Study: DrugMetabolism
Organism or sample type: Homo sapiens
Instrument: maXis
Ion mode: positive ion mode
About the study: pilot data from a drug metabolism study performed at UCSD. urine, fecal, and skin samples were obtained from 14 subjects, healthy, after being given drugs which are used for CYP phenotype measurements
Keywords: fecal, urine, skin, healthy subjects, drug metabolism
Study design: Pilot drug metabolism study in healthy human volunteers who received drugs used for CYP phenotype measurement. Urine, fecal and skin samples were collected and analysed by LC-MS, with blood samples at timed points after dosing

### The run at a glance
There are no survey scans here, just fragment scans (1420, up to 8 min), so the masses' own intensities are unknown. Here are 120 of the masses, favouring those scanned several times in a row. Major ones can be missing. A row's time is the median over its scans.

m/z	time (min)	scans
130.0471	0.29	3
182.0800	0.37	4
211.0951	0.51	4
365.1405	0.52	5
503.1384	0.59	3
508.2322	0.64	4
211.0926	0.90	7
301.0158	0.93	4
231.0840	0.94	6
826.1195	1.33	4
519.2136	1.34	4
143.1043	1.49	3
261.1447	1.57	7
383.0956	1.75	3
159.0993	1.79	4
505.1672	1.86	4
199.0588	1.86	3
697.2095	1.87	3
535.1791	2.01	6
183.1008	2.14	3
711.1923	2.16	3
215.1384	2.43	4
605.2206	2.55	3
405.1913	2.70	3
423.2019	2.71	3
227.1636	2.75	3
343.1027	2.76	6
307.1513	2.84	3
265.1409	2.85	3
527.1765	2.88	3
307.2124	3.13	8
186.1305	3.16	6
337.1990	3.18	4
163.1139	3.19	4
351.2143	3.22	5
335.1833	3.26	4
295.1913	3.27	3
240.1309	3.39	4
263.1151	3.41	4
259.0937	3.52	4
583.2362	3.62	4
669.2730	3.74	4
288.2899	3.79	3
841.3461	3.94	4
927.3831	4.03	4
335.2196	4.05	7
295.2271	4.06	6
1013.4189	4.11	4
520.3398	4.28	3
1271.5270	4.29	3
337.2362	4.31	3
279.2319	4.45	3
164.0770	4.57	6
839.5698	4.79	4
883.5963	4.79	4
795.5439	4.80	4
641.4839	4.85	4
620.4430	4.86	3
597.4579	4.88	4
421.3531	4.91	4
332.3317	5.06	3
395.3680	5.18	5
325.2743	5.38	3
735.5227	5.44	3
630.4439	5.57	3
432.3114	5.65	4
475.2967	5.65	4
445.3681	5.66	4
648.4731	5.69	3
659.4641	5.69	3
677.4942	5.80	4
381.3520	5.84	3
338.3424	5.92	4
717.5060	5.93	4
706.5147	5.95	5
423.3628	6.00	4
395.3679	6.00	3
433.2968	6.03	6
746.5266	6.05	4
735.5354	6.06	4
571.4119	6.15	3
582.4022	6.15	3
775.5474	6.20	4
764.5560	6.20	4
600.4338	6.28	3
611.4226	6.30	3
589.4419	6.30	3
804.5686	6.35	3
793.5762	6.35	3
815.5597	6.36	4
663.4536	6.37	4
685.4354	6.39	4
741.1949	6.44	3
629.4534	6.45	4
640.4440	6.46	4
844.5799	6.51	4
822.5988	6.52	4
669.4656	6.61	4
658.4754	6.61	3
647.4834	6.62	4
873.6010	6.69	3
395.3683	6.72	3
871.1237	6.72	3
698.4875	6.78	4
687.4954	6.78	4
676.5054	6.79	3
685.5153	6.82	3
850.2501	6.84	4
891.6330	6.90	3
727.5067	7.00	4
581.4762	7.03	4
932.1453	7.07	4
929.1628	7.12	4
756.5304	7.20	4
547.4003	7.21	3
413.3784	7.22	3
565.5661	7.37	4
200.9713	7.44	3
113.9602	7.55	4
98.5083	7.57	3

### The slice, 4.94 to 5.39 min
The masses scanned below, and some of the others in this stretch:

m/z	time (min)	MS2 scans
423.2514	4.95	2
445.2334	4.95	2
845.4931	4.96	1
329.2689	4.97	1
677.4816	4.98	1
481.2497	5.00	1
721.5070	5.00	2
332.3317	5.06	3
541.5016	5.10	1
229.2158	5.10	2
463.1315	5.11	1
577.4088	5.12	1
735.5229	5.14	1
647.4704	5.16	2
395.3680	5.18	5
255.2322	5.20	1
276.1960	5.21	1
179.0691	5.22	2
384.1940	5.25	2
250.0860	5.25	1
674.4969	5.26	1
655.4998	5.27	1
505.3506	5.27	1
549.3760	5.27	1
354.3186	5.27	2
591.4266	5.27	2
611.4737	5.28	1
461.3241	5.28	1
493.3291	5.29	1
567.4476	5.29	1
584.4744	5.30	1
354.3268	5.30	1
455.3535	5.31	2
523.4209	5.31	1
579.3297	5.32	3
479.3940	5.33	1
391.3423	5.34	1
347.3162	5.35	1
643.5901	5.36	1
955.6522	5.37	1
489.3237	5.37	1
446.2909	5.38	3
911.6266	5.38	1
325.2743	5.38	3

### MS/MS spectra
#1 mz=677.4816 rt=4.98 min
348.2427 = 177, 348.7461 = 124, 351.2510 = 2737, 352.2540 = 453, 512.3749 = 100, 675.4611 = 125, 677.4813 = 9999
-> Likely formula C34H70O11 ([M+Na]+, ion C34H70NaO11+). Another ion of the same compound would help confirm this. Estimated probability 0.76.

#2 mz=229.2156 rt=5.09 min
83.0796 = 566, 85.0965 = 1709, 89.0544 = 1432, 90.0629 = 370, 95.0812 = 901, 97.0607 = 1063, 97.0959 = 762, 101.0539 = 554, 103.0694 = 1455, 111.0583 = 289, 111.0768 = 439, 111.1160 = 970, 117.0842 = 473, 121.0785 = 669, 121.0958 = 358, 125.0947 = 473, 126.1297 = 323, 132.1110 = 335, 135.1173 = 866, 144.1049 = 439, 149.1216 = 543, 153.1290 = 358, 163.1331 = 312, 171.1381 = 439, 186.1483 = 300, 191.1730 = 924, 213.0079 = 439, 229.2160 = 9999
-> Ion formula probably C14H29O2+.

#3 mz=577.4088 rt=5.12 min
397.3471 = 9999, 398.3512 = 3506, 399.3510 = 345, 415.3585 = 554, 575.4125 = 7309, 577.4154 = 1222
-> Ion formula probably C34H57O7+. This scan alone may not settle the call. Estimated probability 0.78.
Fragment ions:
415.3585 C28H47O2+
397.3471 C28H45O+
Candidates for C34H56O7 [M+H]+, with the chance of each:
CC1CCC2(CC3CC4C5CCC6CC(OC7OC(CO)C(O)C(O)C7O)CCC6(C)C5CCC4(C)C3C2C)OC1 (16%)
CC(C)C(C)CCC(C)C1CCC2C3CC=C4CC(OC5OC(CO)C(O)C(O)C5O)CCC4(C)C3C(=O)CC12C (10%)
something else (74%)

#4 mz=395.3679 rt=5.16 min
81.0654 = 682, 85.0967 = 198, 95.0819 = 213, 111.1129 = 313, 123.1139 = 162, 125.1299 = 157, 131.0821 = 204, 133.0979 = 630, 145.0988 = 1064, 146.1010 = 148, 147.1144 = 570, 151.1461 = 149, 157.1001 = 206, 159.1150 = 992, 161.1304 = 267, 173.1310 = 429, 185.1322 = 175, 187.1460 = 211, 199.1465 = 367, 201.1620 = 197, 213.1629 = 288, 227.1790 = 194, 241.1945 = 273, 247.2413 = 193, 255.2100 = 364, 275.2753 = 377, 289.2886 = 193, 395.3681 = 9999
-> Ion formula probably C29H47+.

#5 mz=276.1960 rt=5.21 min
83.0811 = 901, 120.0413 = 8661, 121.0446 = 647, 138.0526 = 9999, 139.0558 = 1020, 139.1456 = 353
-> Composition C17H26NO2+; not identified further. Much of the strong signal is not assigned to this ion.

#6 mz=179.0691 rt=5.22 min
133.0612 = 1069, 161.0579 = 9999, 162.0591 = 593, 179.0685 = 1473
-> Tentatively 4-Methoxycinnamic acid, COc1ccc(C=CC(=O)O)cc1 or a related isomer (C10H10O3, [M+H]+). Estimated probability 0.61.
Fragment ions:
179.0685 C10H11O3+ (precursor)
161.0579 C10H9O2+ (H2O lost)
Candidates for C10H10O3 [M+H]+, with the chance of each:
4-Methoxycinnamic acid, COc1ccc(C=CC(=O)O)cc1 (36%)
something else (64%)

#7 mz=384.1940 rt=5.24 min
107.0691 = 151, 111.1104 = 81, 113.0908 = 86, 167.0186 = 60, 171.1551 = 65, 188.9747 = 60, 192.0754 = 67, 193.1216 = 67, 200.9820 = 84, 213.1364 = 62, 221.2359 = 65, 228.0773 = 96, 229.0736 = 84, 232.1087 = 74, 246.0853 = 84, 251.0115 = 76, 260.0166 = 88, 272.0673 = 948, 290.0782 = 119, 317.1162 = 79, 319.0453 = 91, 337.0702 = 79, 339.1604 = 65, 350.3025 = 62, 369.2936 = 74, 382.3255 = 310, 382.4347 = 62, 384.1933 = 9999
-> [M+Na]+ of C24H27NO2; best candidate, uncertain: Octocrylene, CCCCC(CC)COC(=O)C(C#N)=C(c1ccccc1)c1ccccc1. This scan alone may not settle the call. Estimated probability 0.68.
Fragment ions:
384.1933 C24H27NNaO2+ (precursor)
272.0673 C16H11NNaO2+
246.0853 C15H13NNaO+
193.1216 C12H17O2+
Candidates for C24H27NO2 [M+Na]+, with the chance of each:
Octocrylene, CCCCC(CC)COC(=O)C(C#N)=C(c1ccccc1)c1ccccc1 (68%)
octan-2-yl 2-cyano-3,3-diphenylprop-2-enoate, CCCCCCC(C)OC(=O)C(C#N)=C(c1ccccc1)c1ccccc1 (4%)
something else (28%)

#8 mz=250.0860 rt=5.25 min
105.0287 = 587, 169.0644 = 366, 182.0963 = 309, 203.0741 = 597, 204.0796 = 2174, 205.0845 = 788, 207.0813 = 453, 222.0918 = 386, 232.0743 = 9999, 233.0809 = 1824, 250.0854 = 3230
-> Likely formula C16H11NO2 ([M+H]+, ion C16H12NO2+). Estimated probability 0.90.
Fragment ions:
250.0854 C16H12NO2+ (precursor)
232.0743 C16H10NO+ (H2O lost)
207.0813 C15H11O+ (HNCO lost)
204.0796 C15H10N+ (CH2O2 lost)
Candidates for C16H11NO2 [M+H]+, with the chance of each:
2-Cyano-3,3-diphenylacrylic acid, N#CC(C(=O)O)=C(c1ccccc1)c1ccccc1 (6%)
6-hydroxy-11H-indeno[1,2-c]isoquinolin-5-one, O=c1c2ccccc2c2c(n1O)-c1ccccc1C2 (3%)
1-nitroso-3-phenylnaphthalen-2-ol, O=Nc1c(O)c(-c2ccccc2)cc2ccccc12 (3%)
something else (88%)

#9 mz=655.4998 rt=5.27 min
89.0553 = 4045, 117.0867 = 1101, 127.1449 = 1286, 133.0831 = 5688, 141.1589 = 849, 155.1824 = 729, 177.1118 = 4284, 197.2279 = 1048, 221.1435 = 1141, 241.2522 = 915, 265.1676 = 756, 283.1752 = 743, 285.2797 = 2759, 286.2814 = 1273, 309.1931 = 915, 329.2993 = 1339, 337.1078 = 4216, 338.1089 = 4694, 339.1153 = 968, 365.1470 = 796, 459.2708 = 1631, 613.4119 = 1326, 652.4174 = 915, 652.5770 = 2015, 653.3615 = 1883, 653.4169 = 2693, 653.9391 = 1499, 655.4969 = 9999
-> Likely formula C34H70O11 ([M+H]+, ion C34H71O11+).

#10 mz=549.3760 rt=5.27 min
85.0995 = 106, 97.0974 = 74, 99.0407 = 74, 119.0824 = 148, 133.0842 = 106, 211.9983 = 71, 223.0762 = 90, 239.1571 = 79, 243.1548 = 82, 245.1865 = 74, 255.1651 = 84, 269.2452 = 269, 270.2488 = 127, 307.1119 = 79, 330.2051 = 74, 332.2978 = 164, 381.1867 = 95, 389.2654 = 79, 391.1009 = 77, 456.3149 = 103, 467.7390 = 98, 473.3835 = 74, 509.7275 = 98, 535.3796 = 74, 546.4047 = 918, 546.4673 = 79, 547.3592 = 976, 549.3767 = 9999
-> Ion formula probably C32H53O7+. This scan alone may not settle the call.

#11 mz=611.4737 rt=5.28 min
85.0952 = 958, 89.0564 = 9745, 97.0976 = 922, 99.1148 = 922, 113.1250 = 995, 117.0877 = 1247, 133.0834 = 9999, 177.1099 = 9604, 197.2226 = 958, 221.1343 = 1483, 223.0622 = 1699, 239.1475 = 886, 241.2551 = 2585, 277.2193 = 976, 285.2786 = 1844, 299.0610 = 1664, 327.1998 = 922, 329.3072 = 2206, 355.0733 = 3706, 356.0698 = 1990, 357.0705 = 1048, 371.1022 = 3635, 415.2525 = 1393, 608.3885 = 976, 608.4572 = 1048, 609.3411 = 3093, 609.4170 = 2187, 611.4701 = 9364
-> Ion formula probably C32H67O10+. Much of the strong signal is not assigned to this ion.

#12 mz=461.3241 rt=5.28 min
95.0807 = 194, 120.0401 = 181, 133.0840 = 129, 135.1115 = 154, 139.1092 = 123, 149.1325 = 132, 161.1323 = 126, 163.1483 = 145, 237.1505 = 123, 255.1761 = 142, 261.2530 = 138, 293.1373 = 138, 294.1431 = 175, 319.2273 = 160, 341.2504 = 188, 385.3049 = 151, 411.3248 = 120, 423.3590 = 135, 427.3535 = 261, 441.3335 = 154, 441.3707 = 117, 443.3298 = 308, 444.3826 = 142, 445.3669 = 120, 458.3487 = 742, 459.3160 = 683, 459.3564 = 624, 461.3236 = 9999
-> Ion formula probably C28H45O5+. This scan alone may not settle the call.

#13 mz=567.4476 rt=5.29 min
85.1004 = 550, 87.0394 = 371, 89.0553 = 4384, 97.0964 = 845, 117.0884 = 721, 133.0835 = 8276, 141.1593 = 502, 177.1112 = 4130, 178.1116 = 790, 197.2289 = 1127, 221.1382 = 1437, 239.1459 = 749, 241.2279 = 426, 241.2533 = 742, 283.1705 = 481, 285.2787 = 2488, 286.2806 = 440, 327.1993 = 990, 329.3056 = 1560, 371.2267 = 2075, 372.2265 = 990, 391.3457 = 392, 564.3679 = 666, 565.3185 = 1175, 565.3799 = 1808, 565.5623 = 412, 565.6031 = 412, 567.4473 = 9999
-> Composition C30H63O9+; not identified further. This scan alone may not settle the call.

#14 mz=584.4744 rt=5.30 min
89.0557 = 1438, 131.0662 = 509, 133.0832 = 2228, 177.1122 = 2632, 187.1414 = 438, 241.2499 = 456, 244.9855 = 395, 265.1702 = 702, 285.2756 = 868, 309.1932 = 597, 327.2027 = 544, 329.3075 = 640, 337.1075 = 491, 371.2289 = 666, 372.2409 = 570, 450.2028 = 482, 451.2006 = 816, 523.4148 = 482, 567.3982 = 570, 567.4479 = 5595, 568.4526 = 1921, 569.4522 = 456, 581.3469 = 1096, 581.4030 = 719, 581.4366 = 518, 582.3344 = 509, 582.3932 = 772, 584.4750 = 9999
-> Ion formula probably C30H66NO9+. This scan alone may not settle the call.

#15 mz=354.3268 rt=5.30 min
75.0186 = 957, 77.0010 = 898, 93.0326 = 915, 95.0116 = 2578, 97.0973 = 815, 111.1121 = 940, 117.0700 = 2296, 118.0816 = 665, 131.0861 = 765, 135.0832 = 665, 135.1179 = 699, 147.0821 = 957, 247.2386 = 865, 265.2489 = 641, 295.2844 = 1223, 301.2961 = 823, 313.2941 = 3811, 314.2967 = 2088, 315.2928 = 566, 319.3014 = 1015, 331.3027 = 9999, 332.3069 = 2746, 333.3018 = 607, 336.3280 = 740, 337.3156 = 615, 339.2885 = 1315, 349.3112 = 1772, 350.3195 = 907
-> Fragments with one fitting formula: 135.1179 C10H15+, 117.0700 C9H9+.

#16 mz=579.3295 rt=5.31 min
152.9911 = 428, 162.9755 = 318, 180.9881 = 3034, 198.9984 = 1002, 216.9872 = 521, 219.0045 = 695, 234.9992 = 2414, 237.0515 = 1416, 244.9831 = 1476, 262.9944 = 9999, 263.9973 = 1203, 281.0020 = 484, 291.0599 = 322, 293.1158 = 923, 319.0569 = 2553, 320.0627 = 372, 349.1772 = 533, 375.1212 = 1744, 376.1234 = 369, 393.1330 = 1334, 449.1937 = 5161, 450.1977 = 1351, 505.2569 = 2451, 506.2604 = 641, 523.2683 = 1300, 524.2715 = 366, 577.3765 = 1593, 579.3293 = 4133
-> Likely formula C28H51O10P ([M+H]+, ion C28H52O10P+). Another ion of the same compound would help confirm this. Estimated probability 0.73.
Fragment ions:
579.3293 C28H52O10P+ (precursor)
523.2683 C24H44O10P+ (C4H8 lost)
505.2569 C24H42O9P+ (C4H10O lost)
449.1937 C20H34O9P+
393.1330 C16H26O9P+
349.1772 C16H30O6P+
281.0020 C8H10O9P+
244.9831 C8H6O7P+
216.9872 C7H6O6P+
198.9984 C4H8O7P+
180.9881 C4H6O6P+

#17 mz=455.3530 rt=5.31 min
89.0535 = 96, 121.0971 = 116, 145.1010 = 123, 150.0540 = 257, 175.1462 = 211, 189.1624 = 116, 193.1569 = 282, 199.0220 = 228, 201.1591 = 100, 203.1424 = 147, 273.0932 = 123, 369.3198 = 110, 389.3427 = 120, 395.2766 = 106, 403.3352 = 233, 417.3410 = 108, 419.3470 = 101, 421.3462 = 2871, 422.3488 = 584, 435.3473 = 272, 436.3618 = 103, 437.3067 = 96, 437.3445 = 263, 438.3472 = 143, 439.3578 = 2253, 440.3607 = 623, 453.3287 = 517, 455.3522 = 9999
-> Ion formula probably C30H47O3+. This scan alone may not settle the call.

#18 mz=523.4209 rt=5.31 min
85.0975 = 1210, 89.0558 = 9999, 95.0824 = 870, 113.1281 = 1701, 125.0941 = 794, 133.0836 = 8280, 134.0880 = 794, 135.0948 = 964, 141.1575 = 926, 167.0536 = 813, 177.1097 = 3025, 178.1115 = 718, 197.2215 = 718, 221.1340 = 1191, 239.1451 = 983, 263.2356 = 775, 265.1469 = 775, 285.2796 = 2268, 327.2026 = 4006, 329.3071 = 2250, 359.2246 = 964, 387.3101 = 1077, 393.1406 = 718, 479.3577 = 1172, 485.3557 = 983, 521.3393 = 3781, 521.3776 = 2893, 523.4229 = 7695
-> Ion formula probably C28H59O8+.

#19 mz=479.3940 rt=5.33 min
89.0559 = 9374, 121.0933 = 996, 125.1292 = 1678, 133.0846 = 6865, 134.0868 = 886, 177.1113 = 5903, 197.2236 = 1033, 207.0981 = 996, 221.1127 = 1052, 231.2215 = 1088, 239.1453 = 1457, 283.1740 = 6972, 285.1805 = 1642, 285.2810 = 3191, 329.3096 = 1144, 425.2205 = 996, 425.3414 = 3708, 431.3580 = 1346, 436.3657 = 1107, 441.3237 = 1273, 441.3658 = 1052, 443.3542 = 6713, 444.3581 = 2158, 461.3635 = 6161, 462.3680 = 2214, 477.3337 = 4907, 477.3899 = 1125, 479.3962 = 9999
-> Likely formula C26H54O7 ([M+H]+, ion C26H55O7+).

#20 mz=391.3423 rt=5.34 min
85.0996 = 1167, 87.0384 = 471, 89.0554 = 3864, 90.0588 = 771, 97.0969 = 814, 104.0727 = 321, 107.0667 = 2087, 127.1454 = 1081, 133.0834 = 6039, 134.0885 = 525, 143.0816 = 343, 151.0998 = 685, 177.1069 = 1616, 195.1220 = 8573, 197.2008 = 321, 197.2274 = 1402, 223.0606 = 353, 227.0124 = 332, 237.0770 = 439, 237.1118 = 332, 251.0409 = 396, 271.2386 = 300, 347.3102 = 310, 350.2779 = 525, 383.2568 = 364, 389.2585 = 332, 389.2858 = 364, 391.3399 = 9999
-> Ion formula probably C22H47O5+. This scan alone may not settle the call.

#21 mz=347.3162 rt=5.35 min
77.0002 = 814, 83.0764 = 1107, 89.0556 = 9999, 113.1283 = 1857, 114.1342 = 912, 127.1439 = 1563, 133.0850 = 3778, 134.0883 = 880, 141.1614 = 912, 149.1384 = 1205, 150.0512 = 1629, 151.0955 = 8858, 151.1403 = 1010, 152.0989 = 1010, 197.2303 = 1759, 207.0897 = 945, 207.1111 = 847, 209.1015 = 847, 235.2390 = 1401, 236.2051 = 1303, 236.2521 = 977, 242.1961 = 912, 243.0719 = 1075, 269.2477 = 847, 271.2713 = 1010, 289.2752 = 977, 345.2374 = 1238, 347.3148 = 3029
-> Likely formula C20H42O4 ([M+H]+, ion C20H43O4+).

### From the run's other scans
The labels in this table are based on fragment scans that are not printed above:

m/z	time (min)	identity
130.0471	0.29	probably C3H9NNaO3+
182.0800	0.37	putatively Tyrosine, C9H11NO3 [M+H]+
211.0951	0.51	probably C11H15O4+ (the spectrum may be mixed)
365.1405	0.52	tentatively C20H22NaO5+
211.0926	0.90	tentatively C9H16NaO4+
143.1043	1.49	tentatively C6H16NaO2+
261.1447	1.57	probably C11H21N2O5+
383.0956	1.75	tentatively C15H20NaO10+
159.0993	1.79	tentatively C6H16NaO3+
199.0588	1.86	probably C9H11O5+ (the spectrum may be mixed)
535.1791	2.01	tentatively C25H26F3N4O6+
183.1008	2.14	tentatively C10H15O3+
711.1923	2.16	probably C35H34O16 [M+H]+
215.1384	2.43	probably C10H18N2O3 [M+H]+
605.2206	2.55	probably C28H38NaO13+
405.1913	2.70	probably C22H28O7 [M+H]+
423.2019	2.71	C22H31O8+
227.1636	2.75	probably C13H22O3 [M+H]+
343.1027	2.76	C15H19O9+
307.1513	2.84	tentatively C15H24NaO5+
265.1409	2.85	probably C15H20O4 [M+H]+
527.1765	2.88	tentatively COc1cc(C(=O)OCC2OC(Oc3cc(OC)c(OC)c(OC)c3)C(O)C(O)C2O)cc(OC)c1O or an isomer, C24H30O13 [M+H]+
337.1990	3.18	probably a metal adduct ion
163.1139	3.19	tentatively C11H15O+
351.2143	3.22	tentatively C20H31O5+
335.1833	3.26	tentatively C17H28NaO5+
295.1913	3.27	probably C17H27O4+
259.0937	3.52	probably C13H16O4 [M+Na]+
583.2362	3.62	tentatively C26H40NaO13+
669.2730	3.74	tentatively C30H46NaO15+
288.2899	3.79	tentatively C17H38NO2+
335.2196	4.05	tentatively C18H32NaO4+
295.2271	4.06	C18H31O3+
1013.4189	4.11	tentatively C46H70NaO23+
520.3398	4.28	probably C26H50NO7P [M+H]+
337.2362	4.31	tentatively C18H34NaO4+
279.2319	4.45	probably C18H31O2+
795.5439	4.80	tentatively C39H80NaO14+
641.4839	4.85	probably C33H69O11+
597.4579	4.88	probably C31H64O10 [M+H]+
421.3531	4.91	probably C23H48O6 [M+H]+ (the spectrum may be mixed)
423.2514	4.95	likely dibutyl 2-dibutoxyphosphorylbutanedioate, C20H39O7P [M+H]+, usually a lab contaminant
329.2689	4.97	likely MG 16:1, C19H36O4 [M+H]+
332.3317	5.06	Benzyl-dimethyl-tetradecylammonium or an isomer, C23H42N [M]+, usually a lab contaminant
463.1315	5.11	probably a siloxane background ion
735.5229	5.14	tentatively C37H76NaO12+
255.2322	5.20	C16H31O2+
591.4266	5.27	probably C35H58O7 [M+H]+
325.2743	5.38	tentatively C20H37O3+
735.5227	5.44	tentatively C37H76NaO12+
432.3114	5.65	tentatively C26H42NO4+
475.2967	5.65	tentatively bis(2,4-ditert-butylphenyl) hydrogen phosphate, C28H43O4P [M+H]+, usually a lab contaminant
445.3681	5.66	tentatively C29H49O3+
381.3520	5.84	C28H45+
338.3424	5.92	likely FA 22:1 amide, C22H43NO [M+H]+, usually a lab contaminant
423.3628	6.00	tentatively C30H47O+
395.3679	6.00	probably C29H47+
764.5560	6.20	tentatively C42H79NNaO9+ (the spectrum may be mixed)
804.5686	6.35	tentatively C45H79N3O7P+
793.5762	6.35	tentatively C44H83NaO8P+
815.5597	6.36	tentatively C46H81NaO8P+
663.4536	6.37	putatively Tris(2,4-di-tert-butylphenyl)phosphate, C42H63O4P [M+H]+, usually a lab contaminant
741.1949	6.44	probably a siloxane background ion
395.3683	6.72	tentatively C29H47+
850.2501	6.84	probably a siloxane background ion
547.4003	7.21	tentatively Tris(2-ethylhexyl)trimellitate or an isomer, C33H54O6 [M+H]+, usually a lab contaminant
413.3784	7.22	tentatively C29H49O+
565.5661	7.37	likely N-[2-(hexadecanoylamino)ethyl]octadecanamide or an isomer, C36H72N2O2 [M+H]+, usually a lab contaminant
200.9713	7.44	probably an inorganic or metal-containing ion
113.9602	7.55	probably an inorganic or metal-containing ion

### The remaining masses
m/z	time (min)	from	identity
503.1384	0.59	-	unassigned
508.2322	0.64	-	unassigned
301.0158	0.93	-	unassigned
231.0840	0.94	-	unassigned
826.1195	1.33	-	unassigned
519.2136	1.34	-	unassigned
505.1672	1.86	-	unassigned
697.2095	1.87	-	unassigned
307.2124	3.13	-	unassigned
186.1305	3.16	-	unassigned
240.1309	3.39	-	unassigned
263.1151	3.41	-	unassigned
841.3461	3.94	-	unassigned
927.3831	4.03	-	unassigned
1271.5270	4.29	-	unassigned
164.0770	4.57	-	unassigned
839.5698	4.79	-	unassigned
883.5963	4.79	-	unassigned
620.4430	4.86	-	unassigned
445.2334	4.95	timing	probably [M+Na]+ of the molecule that gives 423.2514 (likely dibutyl 2-dibutoxyphosphorylbutanedioate), usually a lab contaminant
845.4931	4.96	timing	probably [2M+H]+ of the molecule that gives 423.2514 (likely dibutyl 2-dibutoxyphosphorylbutanedioate), usually a lab contaminant
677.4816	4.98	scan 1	probably C34H70O11 [M+Na]+
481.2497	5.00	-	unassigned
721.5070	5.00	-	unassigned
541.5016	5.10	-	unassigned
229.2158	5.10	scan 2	tentatively C14H29O2+
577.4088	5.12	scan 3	tentatively C34H57O7+
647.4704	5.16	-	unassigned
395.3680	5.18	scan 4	tentatively C29H47+
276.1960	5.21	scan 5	probably C17H26NO2+ (the spectrum may be mixed)
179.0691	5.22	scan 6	tentatively 4-Methoxycinnamic acid or an isomer, C10H10O3 [M+H]+
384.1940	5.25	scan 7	tentatively Octocrylene, C24H27NO2 [M+Na]+, usually a lab contaminant
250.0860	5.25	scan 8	probably C16H11NO2 [M+H]+
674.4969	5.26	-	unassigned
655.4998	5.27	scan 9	probably C34H70O11 [M+H]+, in a PEG-type series, so probably a contaminant
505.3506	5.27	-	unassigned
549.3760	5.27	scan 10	tentatively C32H53O7+
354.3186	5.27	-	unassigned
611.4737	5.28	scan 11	tentatively C32H67O10+ (the spectrum may be mixed), in a PEG-type series, so probably a contaminant
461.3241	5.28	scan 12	tentatively C28H45O5+
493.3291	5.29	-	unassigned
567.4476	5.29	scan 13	probably C30H63O9+, in a PEG-type series, so probably a contaminant
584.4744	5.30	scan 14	tentatively C30H66NO9+
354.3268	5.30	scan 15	unassigned
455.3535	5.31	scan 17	tentatively C30H47O3+
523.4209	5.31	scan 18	tentatively C28H59O8+, in a PEG-type series, so probably a contaminant
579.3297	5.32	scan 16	probably C28H51O10P [M+H]+
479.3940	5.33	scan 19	probably C26H54O7 [M+H]+, in a PEG-type series, so probably a contaminant
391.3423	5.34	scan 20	tentatively C22H47O5+
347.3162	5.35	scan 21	probably C20H42O4 [M+H]+
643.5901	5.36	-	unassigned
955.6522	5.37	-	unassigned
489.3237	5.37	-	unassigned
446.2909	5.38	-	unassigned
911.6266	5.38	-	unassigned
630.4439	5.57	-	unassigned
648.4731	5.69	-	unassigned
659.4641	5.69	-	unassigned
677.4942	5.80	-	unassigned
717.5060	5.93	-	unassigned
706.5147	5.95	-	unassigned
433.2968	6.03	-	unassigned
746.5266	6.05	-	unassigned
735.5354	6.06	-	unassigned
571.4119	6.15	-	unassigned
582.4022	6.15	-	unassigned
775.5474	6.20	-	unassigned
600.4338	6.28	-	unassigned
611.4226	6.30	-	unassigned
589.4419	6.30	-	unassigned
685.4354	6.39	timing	probably [M+Na]+ of the molecule that gives 663.4536 (putatively Tris(2,4-di-tert-butylphenyl)phosphate), usually a lab contaminant
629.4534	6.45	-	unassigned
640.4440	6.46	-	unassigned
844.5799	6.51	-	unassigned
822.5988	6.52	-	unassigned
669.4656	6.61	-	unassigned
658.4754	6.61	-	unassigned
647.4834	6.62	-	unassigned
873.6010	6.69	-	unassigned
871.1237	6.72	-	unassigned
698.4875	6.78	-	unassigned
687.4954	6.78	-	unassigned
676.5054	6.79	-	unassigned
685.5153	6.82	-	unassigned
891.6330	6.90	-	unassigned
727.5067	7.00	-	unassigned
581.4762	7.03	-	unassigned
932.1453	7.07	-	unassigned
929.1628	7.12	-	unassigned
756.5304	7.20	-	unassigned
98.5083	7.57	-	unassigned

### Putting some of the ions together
- At 4.95 min, 3 masses probably come from one molecule, likely dibutyl 2-dibutoxyphosphorylbutanedioate (C20H39O7P), usually a lab contaminant: 423.2514 [M+H]+, 445.2334 [M+Na]+ and 845.4931 [2M+H]+.
- At 6.37 min, 2 masses probably come from one molecule, putatively Tris(2,4-di-tert-butylphenyl)phosphate (C42H63O4P), usually a lab contaminant: 663.4536 [M+H]+ and 685.4354 [M+Na]+.